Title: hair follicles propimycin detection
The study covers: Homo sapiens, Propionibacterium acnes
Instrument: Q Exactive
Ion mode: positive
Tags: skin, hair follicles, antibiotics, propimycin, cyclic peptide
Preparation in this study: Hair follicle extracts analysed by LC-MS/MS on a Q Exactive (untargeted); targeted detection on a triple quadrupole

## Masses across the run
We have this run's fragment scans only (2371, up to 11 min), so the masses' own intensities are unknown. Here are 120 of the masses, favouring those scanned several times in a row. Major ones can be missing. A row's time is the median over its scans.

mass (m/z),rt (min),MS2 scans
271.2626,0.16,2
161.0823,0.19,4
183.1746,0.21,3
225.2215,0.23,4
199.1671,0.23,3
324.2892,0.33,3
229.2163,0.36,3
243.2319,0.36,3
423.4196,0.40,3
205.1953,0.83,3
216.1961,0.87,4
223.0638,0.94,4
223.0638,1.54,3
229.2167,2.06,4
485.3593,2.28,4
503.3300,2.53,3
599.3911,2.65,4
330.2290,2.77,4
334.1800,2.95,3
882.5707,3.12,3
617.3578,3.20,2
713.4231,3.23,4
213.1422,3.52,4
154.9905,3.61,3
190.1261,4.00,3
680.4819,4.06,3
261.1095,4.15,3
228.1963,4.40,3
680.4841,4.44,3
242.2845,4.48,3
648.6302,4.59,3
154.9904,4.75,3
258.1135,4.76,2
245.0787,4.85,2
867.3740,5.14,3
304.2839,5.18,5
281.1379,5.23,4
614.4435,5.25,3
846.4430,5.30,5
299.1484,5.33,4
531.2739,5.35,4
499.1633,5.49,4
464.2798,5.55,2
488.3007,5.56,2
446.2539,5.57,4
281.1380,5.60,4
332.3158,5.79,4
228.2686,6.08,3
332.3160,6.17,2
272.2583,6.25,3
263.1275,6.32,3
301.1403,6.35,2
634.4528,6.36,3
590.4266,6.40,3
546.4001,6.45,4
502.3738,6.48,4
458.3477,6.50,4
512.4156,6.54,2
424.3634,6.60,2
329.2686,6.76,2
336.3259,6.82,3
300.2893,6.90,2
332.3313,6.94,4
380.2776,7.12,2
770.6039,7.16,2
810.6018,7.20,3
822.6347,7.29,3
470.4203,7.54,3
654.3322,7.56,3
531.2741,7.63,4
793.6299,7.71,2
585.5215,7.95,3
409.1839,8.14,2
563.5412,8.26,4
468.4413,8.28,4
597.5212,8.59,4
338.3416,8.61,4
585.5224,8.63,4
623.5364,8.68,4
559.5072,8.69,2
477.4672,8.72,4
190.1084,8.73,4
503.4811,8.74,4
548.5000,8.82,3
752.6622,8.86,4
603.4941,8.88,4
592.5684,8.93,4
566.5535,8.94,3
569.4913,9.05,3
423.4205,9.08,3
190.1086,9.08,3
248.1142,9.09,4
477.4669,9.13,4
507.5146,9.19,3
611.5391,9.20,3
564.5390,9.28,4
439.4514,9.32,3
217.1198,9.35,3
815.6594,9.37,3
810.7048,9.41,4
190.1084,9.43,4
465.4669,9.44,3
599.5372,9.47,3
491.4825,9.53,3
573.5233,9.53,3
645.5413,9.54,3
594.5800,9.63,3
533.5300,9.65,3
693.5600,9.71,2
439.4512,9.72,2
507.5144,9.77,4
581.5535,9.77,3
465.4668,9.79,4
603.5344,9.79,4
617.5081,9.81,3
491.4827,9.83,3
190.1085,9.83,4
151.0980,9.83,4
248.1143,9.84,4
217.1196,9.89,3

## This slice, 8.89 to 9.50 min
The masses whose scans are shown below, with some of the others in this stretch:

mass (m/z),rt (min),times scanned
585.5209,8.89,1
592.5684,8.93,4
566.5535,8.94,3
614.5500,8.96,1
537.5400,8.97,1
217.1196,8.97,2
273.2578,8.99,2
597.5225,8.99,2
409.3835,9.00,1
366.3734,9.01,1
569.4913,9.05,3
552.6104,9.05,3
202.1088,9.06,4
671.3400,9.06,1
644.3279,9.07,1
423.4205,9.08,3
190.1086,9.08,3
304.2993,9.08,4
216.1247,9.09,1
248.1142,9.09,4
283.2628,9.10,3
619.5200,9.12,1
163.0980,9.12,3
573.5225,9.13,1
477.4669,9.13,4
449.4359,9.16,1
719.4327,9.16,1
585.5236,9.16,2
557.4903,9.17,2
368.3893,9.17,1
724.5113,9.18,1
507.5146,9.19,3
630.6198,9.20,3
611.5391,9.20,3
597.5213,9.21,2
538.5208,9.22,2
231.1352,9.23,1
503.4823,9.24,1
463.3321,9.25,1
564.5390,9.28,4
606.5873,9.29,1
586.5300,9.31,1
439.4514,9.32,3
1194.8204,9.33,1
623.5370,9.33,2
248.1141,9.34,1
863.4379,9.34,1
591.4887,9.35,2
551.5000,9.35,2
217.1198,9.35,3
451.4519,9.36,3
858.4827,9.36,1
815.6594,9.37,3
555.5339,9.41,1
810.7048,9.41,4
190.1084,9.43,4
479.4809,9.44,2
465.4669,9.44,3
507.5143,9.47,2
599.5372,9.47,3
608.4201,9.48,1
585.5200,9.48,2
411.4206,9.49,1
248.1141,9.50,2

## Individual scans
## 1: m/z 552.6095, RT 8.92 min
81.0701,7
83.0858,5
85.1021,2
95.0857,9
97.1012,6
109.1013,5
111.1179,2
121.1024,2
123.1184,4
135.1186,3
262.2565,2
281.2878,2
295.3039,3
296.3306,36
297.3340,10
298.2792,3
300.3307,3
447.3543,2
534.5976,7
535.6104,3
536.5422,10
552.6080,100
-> Ion formula probably C37H78NO+. This scan alone may not settle the call.
Peak formulas, by exact mass:
- 81.0701 C6H9+
- 83.0858 C6H11+
- 85.1021 C6H13+
- 95.0857 C7H11+
- 97.1012 C7H13+
- 109.1013 C8H13+
- 296.3306 C20H42N+
- 534.5976 C37H76N+ (loss of H2O)
- 552.6080 C37H78NO+ precursor

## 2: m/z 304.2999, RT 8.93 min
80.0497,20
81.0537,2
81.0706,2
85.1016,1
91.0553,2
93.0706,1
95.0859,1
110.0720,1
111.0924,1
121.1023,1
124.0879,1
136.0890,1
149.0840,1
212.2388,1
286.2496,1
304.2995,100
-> Cetylpyridinium, CCCCCCCCCCCCCCCC[n+]1ccccc1 or a close isomer (C21H38N, [M]+). Class: Pyridines and derivatives.
Peak formulas, by exact mass:
- 80.0497 C5H6N+
- 81.0706 C6H9+
- 91.0553 C7H7+
- 93.0706 C7H9+
- 304.2995 C21H38N+ precursor

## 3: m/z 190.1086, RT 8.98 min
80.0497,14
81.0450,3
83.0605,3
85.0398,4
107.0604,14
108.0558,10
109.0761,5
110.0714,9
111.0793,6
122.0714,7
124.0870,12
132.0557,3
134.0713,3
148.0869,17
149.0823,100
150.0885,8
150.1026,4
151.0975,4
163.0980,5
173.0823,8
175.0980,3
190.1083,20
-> The ion is C9H12N5+.
Peak formulas, by exact mass:
- 80.0497 C5H6N+
- 107.0604 C6H7N2+ (loss of C3H5N3)
- 108.0558 C5H6N3+ (loss of C4H6N2)
- 109.0761 C6H9N2+ (loss of C3H3N3)
- 110.0714 C5H8N3+ (loss of C4H4N2)
- 122.0714 C6H8N3+ (loss of C3H4N2)
- 124.0870 C6H10N3+ (loss of C3H2N2)
- 148.0869 C8H10N3+ (loss of CH2N2)
- 149.0823 C7H9N4+ (loss of C2H3N)
- 151.0975 C7H11N4+ (loss of C2HN)
- 163.0980 C8H11N4+ (loss of HCN)
- 173.0823 C9H9N4+ (loss of NH3)
- 190.1083 C9H12N5+ precursor

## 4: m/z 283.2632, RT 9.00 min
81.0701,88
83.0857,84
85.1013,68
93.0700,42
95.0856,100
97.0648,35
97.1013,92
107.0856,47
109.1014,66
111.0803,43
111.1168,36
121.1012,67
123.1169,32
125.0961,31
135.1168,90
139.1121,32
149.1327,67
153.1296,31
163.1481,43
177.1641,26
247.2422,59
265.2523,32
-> The ion is C18H35O2+.
Peak formulas, by exact mass:
- 81.0701 C6H9+
- 83.0857 C6H11+
- 85.1013 C6H13+
- 93.0700 C7H9+
- 95.0856 C7H11+
- 97.0648 C6H9O+
- 97.1013 C7H13+
- 107.0856 C8H11+
- 109.1014 C8H13+
- 111.0803 C7H11O+
- 111.1168 C8H15+
- 125.0961 C8H13O+
- 139.1121 C9H15O+
- 149.1327 C11H17+
- 247.2422 C18H31+ (loss of 2 H2O)
- 265.2523 C18H33O+ (loss of H2O)

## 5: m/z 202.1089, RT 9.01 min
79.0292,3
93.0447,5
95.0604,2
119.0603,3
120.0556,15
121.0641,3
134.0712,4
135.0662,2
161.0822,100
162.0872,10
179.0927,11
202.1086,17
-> The ion is C10H12N5+.
Peak formulas, by exact mass:
- 93.0447 C5H5N2+
- 120.0556 C6H6N3+ (loss of C4H6N2)
- 161.0822 C8H9N4+ (loss of C2H3N)
- 202.1086 C10H12N5+ precursor

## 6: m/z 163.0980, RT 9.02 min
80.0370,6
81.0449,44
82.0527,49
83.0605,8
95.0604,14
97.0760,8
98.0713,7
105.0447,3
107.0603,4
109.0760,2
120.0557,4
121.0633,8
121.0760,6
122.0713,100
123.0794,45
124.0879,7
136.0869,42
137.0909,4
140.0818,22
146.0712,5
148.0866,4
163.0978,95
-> The ion is C8H11N4+.
Peak formulas, by exact mass:
- 81.0449 C4H5N2+ (loss of C4H6N2)
- 83.0605 C4H7N2+ (loss of C4H4N2)
- 95.0604 C5H7N2+ (loss of C3H4N2)
- 97.0760 C5H9N2+ (loss of C3H2N2)
- 98.0713 C4H8N3+ (loss of C4H3N)
- 107.0603 C6H7N2+ (loss of C2H4N2)
- 120.0557 C6H6N3+ (loss of C2H5N)
- 121.0760 C7H9N2+ (loss of CH2N2)
- 122.0713 C6H8N3+ (loss of C2H3N)
- 123.0794 C6H9N3+•
- 124.0879 C6H10N3+ (loss of C2HN)
- 136.0869 C7H10N3+ (loss of HCN)
- 146.0712 C8H8N3+ (loss of NH3)
- 163.0978 C8H11N4+ precursor

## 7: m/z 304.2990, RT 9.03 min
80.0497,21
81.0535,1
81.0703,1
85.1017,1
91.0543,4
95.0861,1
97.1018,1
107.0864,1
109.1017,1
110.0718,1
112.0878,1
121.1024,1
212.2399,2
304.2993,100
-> Cetylpyridinium, CCCCCCCCCCCCCCCC[n+]1ccccc1 or a close isomer (C21H38N, [M]+). Class: Pyridines and derivatives.
Peak formulas, by exact mass:
- 80.0497 C5H6N+
- 81.0703 C6H9+
- 91.0543 C7H7+
- 304.2993 C21H38N+ precursor

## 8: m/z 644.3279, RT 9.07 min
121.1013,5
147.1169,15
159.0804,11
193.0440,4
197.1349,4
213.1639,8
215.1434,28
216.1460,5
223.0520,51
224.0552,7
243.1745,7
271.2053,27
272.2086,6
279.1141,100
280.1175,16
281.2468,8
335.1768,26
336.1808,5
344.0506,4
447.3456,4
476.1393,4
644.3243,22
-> By mass alone: 147.1169 C11H15+.

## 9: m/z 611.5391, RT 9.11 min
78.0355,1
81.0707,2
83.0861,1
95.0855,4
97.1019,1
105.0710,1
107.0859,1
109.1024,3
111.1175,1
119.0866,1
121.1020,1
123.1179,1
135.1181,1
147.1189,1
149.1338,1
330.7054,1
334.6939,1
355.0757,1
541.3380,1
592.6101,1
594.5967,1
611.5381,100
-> By mass alone: 111.1175 C8H15+, 107.0859 C8H11+, 97.1019 C7H13+, 95.0855 C7H11+, 83.0861 C6H11+, 81.0707 C6H9+.

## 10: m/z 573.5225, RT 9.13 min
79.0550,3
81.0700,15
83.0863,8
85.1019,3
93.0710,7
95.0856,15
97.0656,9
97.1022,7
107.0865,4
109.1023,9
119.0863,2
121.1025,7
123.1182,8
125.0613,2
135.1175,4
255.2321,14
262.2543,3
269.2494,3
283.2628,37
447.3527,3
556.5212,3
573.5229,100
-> By mass alone: 119.0863 C9H11+, 107.0865 C8H11+, 97.1022 C7H13+, 97.0656 C6H9O+, 95.0856 C7H11+, 85.1019 C6H13+, 83.0863 C6H11+, 81.0700 C6H9+, 79.0550 C6H7+. Candidate ion formulas, none certain: C38H69O3+, score 0.48.

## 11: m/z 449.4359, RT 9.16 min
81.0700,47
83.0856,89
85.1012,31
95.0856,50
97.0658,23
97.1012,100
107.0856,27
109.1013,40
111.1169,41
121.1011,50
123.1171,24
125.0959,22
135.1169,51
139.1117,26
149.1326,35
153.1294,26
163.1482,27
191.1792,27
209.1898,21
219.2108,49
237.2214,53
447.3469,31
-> Candidate ion formulas, none certain: C30H57O2+, score 0.63. Assuming C30H57O2+: fragment formulas: 237.2214 C16H29O+, 219.2108 C16H27+, 209.1898 C14H25O+, 191.1792 C14H23+, 163.1482 C12H19+, 149.1326 C11H17+, 139.1117 C9H15O+, 125.0959 C8H13O+, 111.1169 C8H15+, 109.1013 C8H13+, 107.0856 C8H11+, 97.1012 C7H13+, 97.0658 C6H9O+, 95.0856 C7H11+, 85.1012 C6H13+, 83.0856 C6H11+, 81.0700 C6H9+.

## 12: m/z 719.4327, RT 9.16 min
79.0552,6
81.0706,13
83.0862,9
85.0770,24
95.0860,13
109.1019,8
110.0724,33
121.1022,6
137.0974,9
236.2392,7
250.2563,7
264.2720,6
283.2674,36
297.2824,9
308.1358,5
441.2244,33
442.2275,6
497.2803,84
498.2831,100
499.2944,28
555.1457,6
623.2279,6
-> By mass alone: 109.1019 C8H13+, 95.0860 C7H11+, 85.0770 C4H9N2+, 83.0862 C6H11+, 81.0706 C6H9+, 79.0552 C6H7+.

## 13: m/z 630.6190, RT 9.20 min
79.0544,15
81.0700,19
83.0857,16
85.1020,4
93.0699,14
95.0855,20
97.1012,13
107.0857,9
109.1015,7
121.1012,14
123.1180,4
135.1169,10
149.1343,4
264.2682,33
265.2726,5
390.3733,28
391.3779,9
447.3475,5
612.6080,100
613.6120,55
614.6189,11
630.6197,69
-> [M+H-H2O]+ of Cer 18:1;O2/24:1, C42H81NO3 (rule-based lipid annotation). Double-bond positions are not determined.
Peak formulas, by exact mass:
- 79.0544 C6H7+
- 81.0700 C6H9+
- 83.0857 C6H11+
- 93.0699 C7H9+
- 95.0855 C7H11+
- 97.1012 C7H13+
- 107.0857 C8H11+
- 109.1015 C8H13+
- 264.2682 C18H34N+
- 390.3733 C26H48NO+
- 612.6080 C42H78NO+ (loss of H2O)
- 630.6197 C42H80NO2+ precursor

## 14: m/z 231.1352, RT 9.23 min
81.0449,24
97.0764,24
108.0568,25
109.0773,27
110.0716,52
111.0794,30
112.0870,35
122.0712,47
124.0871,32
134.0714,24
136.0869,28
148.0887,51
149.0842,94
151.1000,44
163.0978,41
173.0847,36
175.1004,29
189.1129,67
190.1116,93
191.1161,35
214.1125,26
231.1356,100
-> The ion is C11H15N6+. Another ion of the same compound would help confirm this.

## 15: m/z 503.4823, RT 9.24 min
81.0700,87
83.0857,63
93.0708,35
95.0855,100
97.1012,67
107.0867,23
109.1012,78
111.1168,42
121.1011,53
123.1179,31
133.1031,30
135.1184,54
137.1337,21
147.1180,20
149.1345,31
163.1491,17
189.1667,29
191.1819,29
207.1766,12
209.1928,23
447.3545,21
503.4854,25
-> Tentatively the lipid FA 34:3 (C34H62O2, [M+H]+).
Peak formulas, by exact mass:
- 81.0700 C6H9+
- 83.0857 C6H11+
- 93.0708 C7H9+
- 95.0855 C7H11+
- 97.1012 C7H13+
- 109.1012 C8H13+
- 111.1168 C8H15+
- 163.1491 C12H19+
- 503.4854 C34H63O2+ precursor

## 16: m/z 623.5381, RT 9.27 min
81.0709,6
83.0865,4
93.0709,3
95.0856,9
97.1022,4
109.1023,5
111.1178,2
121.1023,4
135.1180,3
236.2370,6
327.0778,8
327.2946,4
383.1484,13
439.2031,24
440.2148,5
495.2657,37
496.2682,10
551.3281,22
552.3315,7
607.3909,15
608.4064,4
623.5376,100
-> By mass alone: 97.1022 C7H13+, 95.0856 C7H11+, 93.0709 C7H9+, 83.0865 C6H11+, 81.0709 C6H9+.

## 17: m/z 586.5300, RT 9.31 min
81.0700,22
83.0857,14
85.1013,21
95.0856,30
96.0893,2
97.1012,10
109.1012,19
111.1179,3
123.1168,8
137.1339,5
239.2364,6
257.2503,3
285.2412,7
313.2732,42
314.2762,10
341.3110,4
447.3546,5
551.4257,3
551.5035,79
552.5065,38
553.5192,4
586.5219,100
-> By mass alone: 109.1012 C8H13+, 97.1012 C7H13+, 95.0856 C7H11+, 85.1013 C6H13+, 83.0857 C6H11+, 81.0700 C6H9+.

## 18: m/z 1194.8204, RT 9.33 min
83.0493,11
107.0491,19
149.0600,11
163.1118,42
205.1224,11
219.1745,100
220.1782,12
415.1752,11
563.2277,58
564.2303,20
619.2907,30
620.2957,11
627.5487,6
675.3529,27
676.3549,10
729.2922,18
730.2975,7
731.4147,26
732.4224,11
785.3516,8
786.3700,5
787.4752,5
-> [M+NH4]+ of C73H108O12, probably Antioxidant 1010, CC(C)(C)c1cc(CCC(=O)OCC(COC(=O)CCc2cc(C(C)(C)C)c(O)c(C(C)(C)C)c2)(COC(=O)CCc2cc(C(C)(C)C)c(O)c(C(C)(C)C)c2)COC(=O)CCc2cc(C(C)(C)C)c(O)c(C(C)(C)C)c2)cc(C(C)(C)C)c1O.
Peak formulas, by exact mass:
- 83.0493 C5H7O+
- 107.0491 C7H7O+ hydroxybenzyl
- 149.0600 C9H9O2+
- 163.1118 C11H15O+
- 205.1224 C13H17O2+
- 219.1745 C15H23O+
- 415.1752 C23H27O7+
- 675.3529 C40H51O9+
- 729.2922 C41H45O12+
- 731.4147 C44H59O9+
- 785.3516 C45H53O12+
- 787.4752 C48H67O9+
Chance of each structure for C73H108O12 [M+NH4]+:
- 83% Antioxidant 1010, CC(C)(C)c1cc(CCC(=O)OCC(COC(=O)CCc2cc(C(C)(C)C)c(O)c(C(C)(C)C)c2)(COC(=O)CCc2cc(C(C)(C)C)c(O)c(C(C)(C)C)c2)COC(=O)CCc2cc(C(C)(C)C)c(O)c(C(C)(C)C)c2)cc(C(C)(C)C)c1O
- 17% something else

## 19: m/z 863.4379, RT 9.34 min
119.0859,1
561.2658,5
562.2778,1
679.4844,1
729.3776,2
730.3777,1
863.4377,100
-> Ion formula probably C43H68NaO16+. This scan alone may not settle the call.
Peak formulas, by exact mass:
- 119.0859 C9H11+
- 561.2658 C28H42NaO10+
- 863.4377 C43H68NaO16+ precursor

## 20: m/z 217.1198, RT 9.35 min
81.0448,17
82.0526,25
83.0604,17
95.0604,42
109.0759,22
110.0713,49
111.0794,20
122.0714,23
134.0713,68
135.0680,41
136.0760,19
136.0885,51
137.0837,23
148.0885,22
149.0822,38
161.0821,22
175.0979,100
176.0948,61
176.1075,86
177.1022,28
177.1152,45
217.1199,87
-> Ion formula probably C10H13N6+.
Peak formulas, by exact mass:
- 81.0448 C4H5N2+
- 83.0604 C4H7N2+
- 95.0604 C5H7N2+
- 109.0759 C6H9N2+
- 110.0713 C5H8N3+
- 122.0714 C6H8N3+ (loss of C4H5N3)
- 134.0713 C7H8N3+ (loss of C3H5N3)
- 149.0822 C7H9N4+ (loss of C3H4N2)
- 161.0821 C8H9N4+ (loss of C2H4N2)
- 175.0979 C9H11N4+ (loss of CH2N2)
- 217.1199 C10H13N6+ precursor

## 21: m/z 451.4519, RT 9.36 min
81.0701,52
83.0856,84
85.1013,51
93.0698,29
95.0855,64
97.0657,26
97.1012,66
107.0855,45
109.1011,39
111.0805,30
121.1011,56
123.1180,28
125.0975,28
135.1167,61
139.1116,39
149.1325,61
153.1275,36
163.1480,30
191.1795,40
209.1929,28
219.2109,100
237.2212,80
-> Ion formula probably C30H59O2+.
Peak formulas, by exact mass:
- 81.0701 C6H9+
- 83.0856 C6H11+
- 85.1013 C6H13+
- 93.0698 C7H9+
- 95.0855 C7H11+
- 97.0657 C6H9O+
- 97.1012 C7H13+
- 107.0855 C8H11+
- 109.1011 C8H13+
- 111.0805 C7H11O+
- 139.1116 C9H15O+
- 149.1325 C11H17+
- 153.1275 C10H17O+
- 163.1480 C12H19+
- 191.1795 C14H23+
- 219.2109 C16H27+
- 237.2212 C16H29O+

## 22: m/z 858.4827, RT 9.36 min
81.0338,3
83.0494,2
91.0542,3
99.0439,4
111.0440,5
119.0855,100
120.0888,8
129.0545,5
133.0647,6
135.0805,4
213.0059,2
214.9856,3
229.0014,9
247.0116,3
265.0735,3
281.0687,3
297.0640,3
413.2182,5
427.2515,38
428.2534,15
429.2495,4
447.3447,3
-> Ion formula probably C43H72NO16+. Another ion of the same compound would help confirm this.
Peak formulas, by exact mass:
- 111.0440 C6H7O2+
- 119.0855 C9H11+
- 129.0545 C6H9O3+
- 133.0647 C9H9O+
- 413.2182 C21H33O8+

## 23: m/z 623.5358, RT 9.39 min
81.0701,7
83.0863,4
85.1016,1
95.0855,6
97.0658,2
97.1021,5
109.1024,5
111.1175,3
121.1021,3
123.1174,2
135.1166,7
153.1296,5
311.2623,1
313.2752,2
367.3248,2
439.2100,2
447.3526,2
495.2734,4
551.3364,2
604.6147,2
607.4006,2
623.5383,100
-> By mass alone: 111.1175 C8H15+, 97.1021 C7H13+, 97.0658 C6H9O+, 95.0855 C7H11+, 85.1016 C6H13+, 83.0863 C6H11+, 81.0701 C6H9+. Candidate ion formulas, none certain: C37H71N2O5+, score 0.25.

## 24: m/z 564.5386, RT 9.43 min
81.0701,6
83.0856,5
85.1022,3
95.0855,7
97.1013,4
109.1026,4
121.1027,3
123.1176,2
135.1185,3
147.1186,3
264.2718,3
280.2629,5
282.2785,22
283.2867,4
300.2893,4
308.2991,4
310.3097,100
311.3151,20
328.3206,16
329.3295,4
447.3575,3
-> By mass alone: 95.0855 C7H11+, 83.0856 C6H11+, 81.0701 C6H9+. Candidate ion formulas, none certain: C36H70NO3+, score 0.21.

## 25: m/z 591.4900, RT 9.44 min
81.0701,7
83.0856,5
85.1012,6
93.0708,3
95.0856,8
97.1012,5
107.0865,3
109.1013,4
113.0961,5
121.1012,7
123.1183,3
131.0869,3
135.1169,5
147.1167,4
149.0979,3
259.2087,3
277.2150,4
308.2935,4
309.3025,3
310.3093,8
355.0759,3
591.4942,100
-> By mass alone: 147.1167 C11H15+, 109.1013 C8H13+, 107.0865 C8H11+, 97.1012 C7H13+, 95.0856 C7H11+, 93.0708 C7H9+, 85.1012 C6H13+, 83.0856 C6H11+, 81.0701 C6H9+. Candidate ion formulas, none certain: C39H63N2O2+, score 0.17.

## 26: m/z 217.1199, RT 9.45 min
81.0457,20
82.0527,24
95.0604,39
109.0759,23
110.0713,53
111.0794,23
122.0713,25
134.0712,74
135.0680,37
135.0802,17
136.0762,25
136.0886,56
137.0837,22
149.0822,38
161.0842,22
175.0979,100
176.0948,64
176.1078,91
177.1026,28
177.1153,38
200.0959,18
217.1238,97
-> By mass alone: 109.0759 C6H9N2+, 95.0604 C5H7N2+, 81.0457 C4H5N2+.

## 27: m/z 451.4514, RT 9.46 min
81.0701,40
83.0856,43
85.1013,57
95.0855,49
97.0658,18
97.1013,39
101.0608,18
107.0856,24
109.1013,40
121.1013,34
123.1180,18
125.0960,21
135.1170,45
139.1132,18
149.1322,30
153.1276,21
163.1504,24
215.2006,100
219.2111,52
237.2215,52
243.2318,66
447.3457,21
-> Ion formula probably C30H59O2+.
Peak formulas, by exact mass:
- 81.0701 C6H9+
- 83.0856 C6H11+
- 85.1013 C6H13+
- 95.0855 C7H11+
- 97.0658 C6H9O+
- 97.1013 C7H13+
- 107.0856 C8H11+
- 109.1013 C8H13+
- 125.0960 C8H13O+
- 149.1322 C11H17+
- 153.1276 C10H17O+
- 215.2006 C13H27O2+
- 219.2111 C16H27+
- 237.2215 C16H29O+
- 243.2318 C15H31O2+

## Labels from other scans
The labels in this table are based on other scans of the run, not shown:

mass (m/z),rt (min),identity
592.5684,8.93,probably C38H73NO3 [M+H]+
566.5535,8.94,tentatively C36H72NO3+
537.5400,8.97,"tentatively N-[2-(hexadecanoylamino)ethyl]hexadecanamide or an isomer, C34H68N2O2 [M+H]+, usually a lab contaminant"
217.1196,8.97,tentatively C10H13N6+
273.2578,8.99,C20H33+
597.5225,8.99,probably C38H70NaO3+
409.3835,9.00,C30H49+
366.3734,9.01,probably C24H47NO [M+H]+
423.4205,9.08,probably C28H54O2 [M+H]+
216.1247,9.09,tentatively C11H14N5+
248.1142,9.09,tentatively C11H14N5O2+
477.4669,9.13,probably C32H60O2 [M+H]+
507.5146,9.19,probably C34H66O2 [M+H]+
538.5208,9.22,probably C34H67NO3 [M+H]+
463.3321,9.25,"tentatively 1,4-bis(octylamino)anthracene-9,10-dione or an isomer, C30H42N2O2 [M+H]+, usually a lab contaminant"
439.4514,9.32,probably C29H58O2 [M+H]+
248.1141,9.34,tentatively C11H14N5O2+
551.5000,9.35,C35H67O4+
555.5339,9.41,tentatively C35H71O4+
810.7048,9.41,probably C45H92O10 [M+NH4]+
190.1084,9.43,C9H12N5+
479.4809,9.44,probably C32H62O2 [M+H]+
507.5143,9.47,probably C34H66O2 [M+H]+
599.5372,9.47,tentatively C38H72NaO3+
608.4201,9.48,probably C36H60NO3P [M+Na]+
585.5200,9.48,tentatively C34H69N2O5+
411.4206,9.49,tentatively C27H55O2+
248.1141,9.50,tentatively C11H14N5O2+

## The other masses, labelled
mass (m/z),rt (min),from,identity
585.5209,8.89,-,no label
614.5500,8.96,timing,probably [M+Na]+ of the molecule that gives 592.5684 (C38H73NO3)
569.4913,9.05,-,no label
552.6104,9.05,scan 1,tentatively C37H78NO+
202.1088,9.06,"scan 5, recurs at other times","C10H12N5+ (perhaps background, or a peak's tail)"
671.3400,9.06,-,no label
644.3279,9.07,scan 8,no label
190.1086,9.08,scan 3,C9H12N5+
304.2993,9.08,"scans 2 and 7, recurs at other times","Cetylpyridinium or an isomer, C21H38N [M]+, usually a lab contaminant (perhaps background, or a peak's tail)"
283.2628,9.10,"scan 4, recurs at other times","C18H35O2+ (perhaps background, or a peak's tail)"
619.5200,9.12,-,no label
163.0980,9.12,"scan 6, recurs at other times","C8H11N4+ (perhaps background, or a peak's tail)"
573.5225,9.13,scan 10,no label
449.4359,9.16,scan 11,no label
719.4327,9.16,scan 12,no label
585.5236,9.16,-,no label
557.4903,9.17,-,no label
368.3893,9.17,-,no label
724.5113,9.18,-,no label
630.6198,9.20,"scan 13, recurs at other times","Cer 18:1;O2/24:1, C42H81NO3 [M+H-H2O]+ (perhaps background, or a peak's tail)"
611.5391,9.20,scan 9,no label
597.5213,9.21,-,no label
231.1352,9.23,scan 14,probably C11H15N6+
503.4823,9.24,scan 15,"tentatively FA 34:3, C34H62O2 [M+H]+"
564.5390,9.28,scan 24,no label
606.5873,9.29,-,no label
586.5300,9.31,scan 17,no label
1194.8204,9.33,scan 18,"likely Antioxidant 1010, C73H108O12 [M+NH4]+, usually a lab contaminant"
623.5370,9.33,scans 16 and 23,no label
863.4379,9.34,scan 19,tentatively C43H68NaO16+
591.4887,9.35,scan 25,no label
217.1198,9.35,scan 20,tentatively C10H13N6+
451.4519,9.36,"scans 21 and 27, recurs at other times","tentatively C30H59O2+ (perhaps background, or a peak's tail)"
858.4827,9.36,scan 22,tentatively C43H72NO16+
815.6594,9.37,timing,probably [M+Na]+ of the molecule that gives 810.7048 (C45H92O10)
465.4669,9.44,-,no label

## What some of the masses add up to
- At 8.93 min, 2 masses probably come from one molecule, C38H73NO3: 592.5684 [M+H]+ and 614.5500 [M+Na]+.
- At 9.41 min, 2 masses probably come from one molecule, C45H92O10: 810.7048 [M+NH4]+ and 815.6594 [M+Na]+.